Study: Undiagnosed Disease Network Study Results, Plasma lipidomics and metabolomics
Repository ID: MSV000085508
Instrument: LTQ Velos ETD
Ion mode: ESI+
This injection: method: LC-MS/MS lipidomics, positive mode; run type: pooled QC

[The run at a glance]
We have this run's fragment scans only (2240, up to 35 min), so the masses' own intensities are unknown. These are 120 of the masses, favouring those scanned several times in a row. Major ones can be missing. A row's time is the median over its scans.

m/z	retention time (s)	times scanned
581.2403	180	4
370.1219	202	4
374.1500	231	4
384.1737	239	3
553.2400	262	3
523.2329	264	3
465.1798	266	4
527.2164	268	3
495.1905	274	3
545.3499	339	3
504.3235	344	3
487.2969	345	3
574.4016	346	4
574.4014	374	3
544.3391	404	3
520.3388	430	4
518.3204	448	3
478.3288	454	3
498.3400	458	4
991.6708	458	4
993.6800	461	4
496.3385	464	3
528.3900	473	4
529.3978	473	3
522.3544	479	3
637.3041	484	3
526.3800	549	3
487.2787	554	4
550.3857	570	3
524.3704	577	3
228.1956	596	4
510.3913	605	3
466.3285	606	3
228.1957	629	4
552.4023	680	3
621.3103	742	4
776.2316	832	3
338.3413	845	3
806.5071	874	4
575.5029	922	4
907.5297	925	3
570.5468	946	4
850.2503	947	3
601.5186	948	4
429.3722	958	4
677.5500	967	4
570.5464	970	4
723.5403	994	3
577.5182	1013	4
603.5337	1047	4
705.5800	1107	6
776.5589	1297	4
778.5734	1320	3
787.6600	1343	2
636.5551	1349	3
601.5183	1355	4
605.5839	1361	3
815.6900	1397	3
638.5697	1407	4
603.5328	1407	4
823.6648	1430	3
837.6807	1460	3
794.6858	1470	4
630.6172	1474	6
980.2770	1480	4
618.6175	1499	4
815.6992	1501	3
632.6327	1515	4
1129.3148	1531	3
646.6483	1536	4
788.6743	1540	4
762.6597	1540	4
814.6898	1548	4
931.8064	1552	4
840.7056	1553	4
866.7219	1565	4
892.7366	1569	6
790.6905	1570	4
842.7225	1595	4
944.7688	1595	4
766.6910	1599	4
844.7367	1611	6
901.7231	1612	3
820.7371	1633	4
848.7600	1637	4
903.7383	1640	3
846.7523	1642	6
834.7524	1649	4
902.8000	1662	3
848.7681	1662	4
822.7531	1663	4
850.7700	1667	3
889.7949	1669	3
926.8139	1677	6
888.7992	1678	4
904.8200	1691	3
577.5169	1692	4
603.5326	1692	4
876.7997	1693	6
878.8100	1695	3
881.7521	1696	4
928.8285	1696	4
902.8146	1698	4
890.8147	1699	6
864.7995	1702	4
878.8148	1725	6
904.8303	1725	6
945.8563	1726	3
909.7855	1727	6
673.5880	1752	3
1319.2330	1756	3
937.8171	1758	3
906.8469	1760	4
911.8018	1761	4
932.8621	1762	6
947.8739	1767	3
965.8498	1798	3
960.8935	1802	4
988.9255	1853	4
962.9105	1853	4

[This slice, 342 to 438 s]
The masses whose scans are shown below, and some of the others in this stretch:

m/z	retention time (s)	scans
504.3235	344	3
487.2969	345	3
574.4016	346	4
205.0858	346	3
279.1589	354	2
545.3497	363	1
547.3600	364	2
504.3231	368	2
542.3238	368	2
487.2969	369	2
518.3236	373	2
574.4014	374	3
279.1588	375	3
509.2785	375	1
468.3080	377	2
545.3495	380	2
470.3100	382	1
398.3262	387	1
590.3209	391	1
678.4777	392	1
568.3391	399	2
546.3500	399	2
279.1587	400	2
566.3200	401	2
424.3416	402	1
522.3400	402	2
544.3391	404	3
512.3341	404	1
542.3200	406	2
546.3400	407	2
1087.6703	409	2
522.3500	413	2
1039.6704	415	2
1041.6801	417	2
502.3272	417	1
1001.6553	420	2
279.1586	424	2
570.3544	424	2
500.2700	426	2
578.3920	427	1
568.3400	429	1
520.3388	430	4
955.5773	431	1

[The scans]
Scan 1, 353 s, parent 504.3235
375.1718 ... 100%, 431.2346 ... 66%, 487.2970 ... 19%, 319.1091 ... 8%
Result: Tentative composition C29H47NO4P+.
Annotated peaks: 487.2970 C29H44O4P+ loss of NH3 | 431.2346 C25H36O4P+ loss of C4H11N | 375.1718 C21H28O4P+ loss of C8H19N | 319.1091 C17H20O4P+ loss of C12H27N
Ranked candidates for C29H43O4P [M+NH4]+: CC(C)(C)c1cc2c(c(C(C)(C)C)c1)OP(=O)(O)Oc1c(cc(C(C)(C)C)cc1C(C)(C)C)C2 0.47 | other 0.53

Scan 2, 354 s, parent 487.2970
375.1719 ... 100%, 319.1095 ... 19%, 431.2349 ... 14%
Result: Tentatively CC(C)(C)c1cc2c(c(C(C)(C)C)c1)OP(=O)(O)Oc1c(cc(C(C)(C)C)cc1C(C)(C)C)C2 (C29H43O4P, [M+H]+). Class: Organic phosphoric acids and derivatives.
Annotated peaks: 431.2349 C25H36O4P+ loss of C4H8 | 375.1719 C21H28O4P+ loss of C8H16 | 319.1095 C17H20O4P+ loss of C12H24
Ranked candidates for C29H43O4P [M+H]+: CC(C)(C)c1cc2c(c(C(C)(C)C)c1)OP(=O)(O)Oc1c(cc(C(C)(C)C)cc1C(C)(C)C)C2 0.54 | CC(C)(C)c1ccc2c(C(C)(C)C)c1Cc1c(C(C)(C)C)ccc(c1C(C)(C)C)OP(=O)(O)O2 0.04 | COP1(=O)Oc2c(cc(C(C)(C)C)cc2C(C)(C)C)-c2cc(C(C)(C)C)cc(C(C)(C)C)c2O1 0.04 | CC(C)(C)c1cc2c(c(C(C)(C)C)c1)Cc1c(cc(C(C)(C)C)cc1C(C)(C)C)OP(=O)(O)O2 0.04 | other 0.34

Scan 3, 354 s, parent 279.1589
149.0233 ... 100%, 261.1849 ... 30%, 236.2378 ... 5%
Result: Likely formula C16H22O4 ([M+H]+, ion C16H23O4+). A better scan would help confirm this.
Annotated peaks: 149.0233 C8H5O3+ loss of C8H18O

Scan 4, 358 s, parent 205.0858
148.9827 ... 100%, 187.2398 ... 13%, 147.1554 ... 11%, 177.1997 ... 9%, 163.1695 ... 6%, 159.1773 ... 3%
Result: Tentative composition C12H13O3+. A better scan would help confirm this. Some main peaks are unassigned, so the spectrum may be mixed.

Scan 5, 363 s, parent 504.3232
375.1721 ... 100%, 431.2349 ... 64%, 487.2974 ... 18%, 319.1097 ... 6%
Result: Tentative composition C29H47NO4P+.
Annotated peaks: 487.2974 C29H44O4P+ loss of NH3 | 431.2349 C25H36O4P+ loss of C4H11N | 375.1721 C21H28O4P+ loss of C8H19N | 319.1097 C17H20O4P+ loss of C12H27N
Ranked candidates for C29H43O4P [M+NH4]+: CC(C)(C)c1cc2c(c(C(C)(C)C)c1)OP(=O)(O)Oc1c(cc(C(C)(C)C)cc1C(C)(C)C)C2 0.47 | other 0.53

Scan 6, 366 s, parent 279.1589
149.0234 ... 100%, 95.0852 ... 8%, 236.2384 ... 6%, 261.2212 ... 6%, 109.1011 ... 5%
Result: Tentatively Dibutyl phthalate, CCCCOC(=O)c1ccccc1C(=O)OCCCC or a related isomer (C16H22O4, [M+H]+). Class: Benzene and substituted derivatives.
Annotated peaks: 149.0234 C8H5O3+ loss of C8H18O | 109.1011 C8H13+ loss of C8H10O4 | 95.0852 C7H11+ loss of C9H12O4

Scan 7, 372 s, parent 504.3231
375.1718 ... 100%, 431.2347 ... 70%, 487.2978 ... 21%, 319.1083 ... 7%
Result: Tentative composition C29H47NO4P+.
Annotated peaks: 487.2978 C29H44O4P+ loss of NH3 | 431.2347 C25H36O4P+ loss of C4H11N | 375.1718 C21H28O4P+ loss of C8H19N | 319.1083 C17H20O4P+ loss of C12H27N
Ranked candidates for C29H43O4P [M+NH4]+: CC(C)(C)c1cc2c(c(C(C)(C)C)c1)OP(=O)(O)Oc1c(cc(C(C)(C)C)cc1C(C)(C)C)C2 0.47 | other 0.53

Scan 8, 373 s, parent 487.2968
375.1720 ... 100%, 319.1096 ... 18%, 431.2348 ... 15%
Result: Tentatively CC(C)(C)c1cc2c(c(C(C)(C)C)c1)OP(=O)(O)Oc1c(cc(C(C)(C)C)cc1C(C)(C)C)C2 (C29H43O4P, [M+H]+). Class: Organic phosphoric acids and derivatives.
Annotated peaks: 431.2348 C25H36O4P+ loss of C4H8 | 375.1720 C21H28O4P+ loss of C8H16 | 319.1096 C17H20O4P+ loss of C12H24
Ranked candidates for C29H43O4P [M+H]+: CC(C)(C)c1cc2c(c(C(C)(C)C)c1)OP(=O)(O)Oc1c(cc(C(C)(C)C)cc1C(C)(C)C)C2 0.54 | CC(C)(C)c1ccc2c(C(C)(C)C)c1Cc1c(C(C)(C)C)ccc(c1C(C)(C)C)OP(=O)(O)O2 0.04 | COP1(=O)Oc2c(cc(C(C)(C)C)cc2C(C)(C)C)-c2cc(C(C)(C)C)cc(C(C)(C)C)c2O1 0.04 | CC(C)(C)c1cc2c(c(C(C)(C)C)c1)Cc1c(cc(C(C)(C)C)cc1C(C)(C)C)OP(=O)(O)O2 0.04 | other 0.34

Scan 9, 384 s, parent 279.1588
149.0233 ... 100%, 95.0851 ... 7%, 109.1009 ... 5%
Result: Tentatively Dibutyl phthalate, CCCCOC(=O)c1ccccc1C(=O)OCCCC or a related isomer (C16H22O4, [M+H]+). Class: Benzene and substituted derivatives.
Annotated peaks: 149.0233 C8H5O3+ loss of C8H18O | 109.1009 C8H13+ loss of C8H10O4 | 95.0851 C7H11+ loss of C9H12O4

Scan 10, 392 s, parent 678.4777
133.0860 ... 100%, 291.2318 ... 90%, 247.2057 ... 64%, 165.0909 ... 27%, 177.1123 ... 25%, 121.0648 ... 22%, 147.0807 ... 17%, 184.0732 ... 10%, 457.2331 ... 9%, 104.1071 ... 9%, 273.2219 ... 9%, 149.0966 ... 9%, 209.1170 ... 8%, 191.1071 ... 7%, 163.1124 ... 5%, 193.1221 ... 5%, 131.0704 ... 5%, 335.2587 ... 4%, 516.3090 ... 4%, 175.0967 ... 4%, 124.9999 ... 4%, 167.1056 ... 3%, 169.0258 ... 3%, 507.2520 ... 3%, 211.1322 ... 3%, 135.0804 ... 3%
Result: Composition C35H68NO11+; not identified further. Class: Phenol ethers.
Annotated peaks: 335.2587 C21H35O3+ | 291.2318 C19H31O2+ | 273.2219 C19H29O+ | 247.2057 C17H27O+ | 209.1170 C12H17O3+ | 193.1221 C12H17O2+ | 191.1071 C12H15O2+ | 177.1123 C8H17O4+ | 165.0909 C10H13O2+ | 163.1124 C11H15O+ | 149.0966 C10H13O+ | 147.0807 C10H11O+ | 133.0860 C6H13O3+ | 131.0704 C6H11O3+ | 121.0648 C8H9O+

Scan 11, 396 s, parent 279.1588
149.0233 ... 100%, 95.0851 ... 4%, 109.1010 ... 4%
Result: Tentatively Dibutyl phthalate, CCCCOC(=O)c1ccccc1C(=O)OCCCC or a related isomer (C16H22O4, [M+H]+).
Annotated peaks: 149.0233 C8H5O3+ loss of C8H18O | 95.0851 C7H11+ loss of C9H12O4

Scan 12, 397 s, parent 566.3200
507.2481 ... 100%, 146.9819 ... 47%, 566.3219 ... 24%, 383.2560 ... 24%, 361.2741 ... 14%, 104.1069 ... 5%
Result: Likely the lipid LPC 20:4 (C28H50NO7P, [M+Na]+).
Annotated peaks: 566.3219 precursor | 507.2481 C25H41NaO7P+ loss of C3H9N | 361.2741 C23H37O3+ | 146.9819 C2H5NaO4P+ | 104.1069 C5H14NO+

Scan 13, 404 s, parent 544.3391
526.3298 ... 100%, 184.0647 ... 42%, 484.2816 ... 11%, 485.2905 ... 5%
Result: Elutes with scan 12, and together they fit one molecule, C28H50NO7P, as [M+Na]+ there and [M+H]+ here. Likely the lipid LPC 20:4 (C28H50NO7P, [M+H]+).
Annotated peaks: 526.3298 C28H49NO6P+ loss of H2O | 484.2816 C25H43NO6P+ loss of C3H8O

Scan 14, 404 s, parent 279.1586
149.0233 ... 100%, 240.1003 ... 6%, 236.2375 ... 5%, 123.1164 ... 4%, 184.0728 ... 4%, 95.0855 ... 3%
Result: Tentatively Dibutyl phthalate, CCCCOC(=O)c1ccccc1C(=O)OCCCC or a related isomer (C16H22O4, [M+H]+). Class: Benzene and substituted derivatives.
Annotated peaks: 149.0233 C8H5O3+ loss of C8H18O | 123.1164 C9H15+ loss of C7H8O4

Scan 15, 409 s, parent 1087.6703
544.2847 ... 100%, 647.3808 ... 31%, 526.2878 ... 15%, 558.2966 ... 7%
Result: Composition C56H101N2O14P2+; not identified further. A better scan would help confirm this. Some main peaks are unassigned, so the spectrum may be mixed.

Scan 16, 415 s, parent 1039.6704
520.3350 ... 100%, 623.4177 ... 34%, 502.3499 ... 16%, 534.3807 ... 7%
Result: Tentative composition C52H101N2O14P2+. A better scan would help confirm this. Some main peaks are unassigned, so the spectrum may be mixed.

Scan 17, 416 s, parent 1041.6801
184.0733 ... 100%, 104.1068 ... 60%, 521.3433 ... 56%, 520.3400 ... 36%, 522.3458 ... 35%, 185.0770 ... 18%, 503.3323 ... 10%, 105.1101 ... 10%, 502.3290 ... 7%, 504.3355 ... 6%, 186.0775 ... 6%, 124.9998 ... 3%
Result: Tentative composition C52H101N2O14P2+. The selected precursor is its M+2 isotope peak.

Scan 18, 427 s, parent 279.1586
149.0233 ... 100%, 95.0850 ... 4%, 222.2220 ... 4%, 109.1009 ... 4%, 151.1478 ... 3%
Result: Tentatively Dibutyl phthalate, CCCCOC(=O)c1ccccc1C(=O)OCCCC or a related isomer (C16H22O4, [M+H]+). Class: Benzene and substituted derivatives.
Annotated peaks: 149.0233 C8H5O3+ loss of C8H18O | 95.0850 C7H11+ loss of C9H12O4

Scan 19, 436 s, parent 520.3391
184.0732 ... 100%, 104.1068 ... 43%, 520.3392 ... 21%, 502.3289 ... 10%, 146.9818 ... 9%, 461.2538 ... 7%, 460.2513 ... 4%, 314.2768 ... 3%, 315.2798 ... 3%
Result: Likely formula C26H50NO7P ([M+H]+, ion C26H51NO7P+).
Annotated peaks: 520.3392 precursor | 502.3289 C26H49NO6P+ loss of H2O | 184.0732 C5H15NO4P+ | 104.1068 C5H14NO+

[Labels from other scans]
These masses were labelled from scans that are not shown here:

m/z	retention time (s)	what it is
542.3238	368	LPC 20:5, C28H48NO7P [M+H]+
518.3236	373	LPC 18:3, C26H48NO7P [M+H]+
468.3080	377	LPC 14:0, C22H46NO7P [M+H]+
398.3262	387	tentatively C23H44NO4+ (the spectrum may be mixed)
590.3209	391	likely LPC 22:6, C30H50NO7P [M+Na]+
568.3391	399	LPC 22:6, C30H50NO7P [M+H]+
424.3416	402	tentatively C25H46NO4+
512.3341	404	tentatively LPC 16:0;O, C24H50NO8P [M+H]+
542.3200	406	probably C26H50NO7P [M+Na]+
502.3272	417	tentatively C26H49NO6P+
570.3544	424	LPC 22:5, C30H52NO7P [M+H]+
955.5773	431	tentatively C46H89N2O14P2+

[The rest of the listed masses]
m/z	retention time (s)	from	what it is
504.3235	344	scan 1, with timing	probably [M+NH4]+ of the molecule that gives 487.2969 (C29H43O4P), usually a lab contaminant
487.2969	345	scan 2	tentatively CC(C)(C)c1cc2c(c(C(C)(C)C)c1)OP(=O)(O)Oc1c(cc(C(C)(C)C)cc1C(C)(C)C)C2, C29H43O4P [M+H]+, usually a lab contaminant
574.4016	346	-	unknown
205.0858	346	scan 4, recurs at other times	tentatively C12H13O3+ (the spectrum may be mixed) (perhaps background, or a peak's tail)
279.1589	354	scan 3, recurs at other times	probably C16H22O4 [M+H]+ (perhaps background, or a peak's tail)
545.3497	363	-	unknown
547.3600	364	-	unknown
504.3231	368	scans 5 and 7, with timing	probably [M+NH4]+ of the molecule that gives 487.2969 (C29H43O4P), usually a lab contaminant
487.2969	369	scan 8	tentatively CC(C)(C)c1cc2c(c(C(C)(C)C)c1)OP(=O)(O)Oc1c(cc(C(C)(C)C)cc1C(C)(C)C)C2, C29H43O4P [M+H]+, usually a lab contaminant
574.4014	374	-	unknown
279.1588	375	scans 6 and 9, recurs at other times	tentatively Dibutyl phthalate or an isomer, C16H22O4 [M+H]+, usually a lab contaminant (perhaps background, or a peak's tail)
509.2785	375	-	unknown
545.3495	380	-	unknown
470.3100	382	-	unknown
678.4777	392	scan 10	C35H68NO11+
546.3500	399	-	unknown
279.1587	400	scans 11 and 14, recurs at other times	tentatively Dibutyl phthalate or an isomer, C16H22O4 [M+H]+, usually a lab contaminant (perhaps background, or a peak's tail)
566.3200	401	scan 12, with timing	probably [M+Na]+ of the molecule that gives 544.3391 (likely LPC 20:4)
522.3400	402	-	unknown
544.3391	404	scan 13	likely LPC 20:4, C28H50NO7P [M+H]+
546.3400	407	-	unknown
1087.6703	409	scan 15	probably C56H101N2O14P2+ (the spectrum may be mixed)
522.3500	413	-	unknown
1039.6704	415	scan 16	tentatively C52H101N2O14P2+ (the spectrum may be mixed)
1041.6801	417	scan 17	perhaps an isotope peak of C52H101N2O14P2+
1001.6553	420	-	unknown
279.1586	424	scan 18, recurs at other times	tentatively Dibutyl phthalate or an isomer, C16H22O4 [M+H]+, usually a lab contaminant (perhaps background, or a peak's tail)
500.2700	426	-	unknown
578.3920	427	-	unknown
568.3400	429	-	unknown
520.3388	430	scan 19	probably C26H50NO7P [M+H]+

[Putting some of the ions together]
- At 345 s, 2 masses probably come from one molecule, tentatively CC(C)(C)c1cc2c(c(C(C)(C)C)c1)OP(=O)(O)Oc1c(cc(C(C)(C)C)cc1C(C)(C)C)C2 (C29H43O4P), usually a lab contaminant: 487.2969 [M+H]+ and 504.3235 [M+NH4]+.
- At 369 s, 2 masses probably come from one molecule, tentatively CC(C)(C)c1cc2c(c(C(C)(C)C)c1)OP(=O)(O)Oc1c(cc(C(C)(C)C)cc1C(C)(C)C)C2 (C29H43O4P), usually a lab contaminant: 487.2969 [M+H]+ and 504.3231 [M+NH4]+.
- At 404 s, 2 masses probably come from one molecule, likely LPC 20:4 (C28H50NO7P): 544.3391 [M+H]+ and 566.3200 [M+Na]+.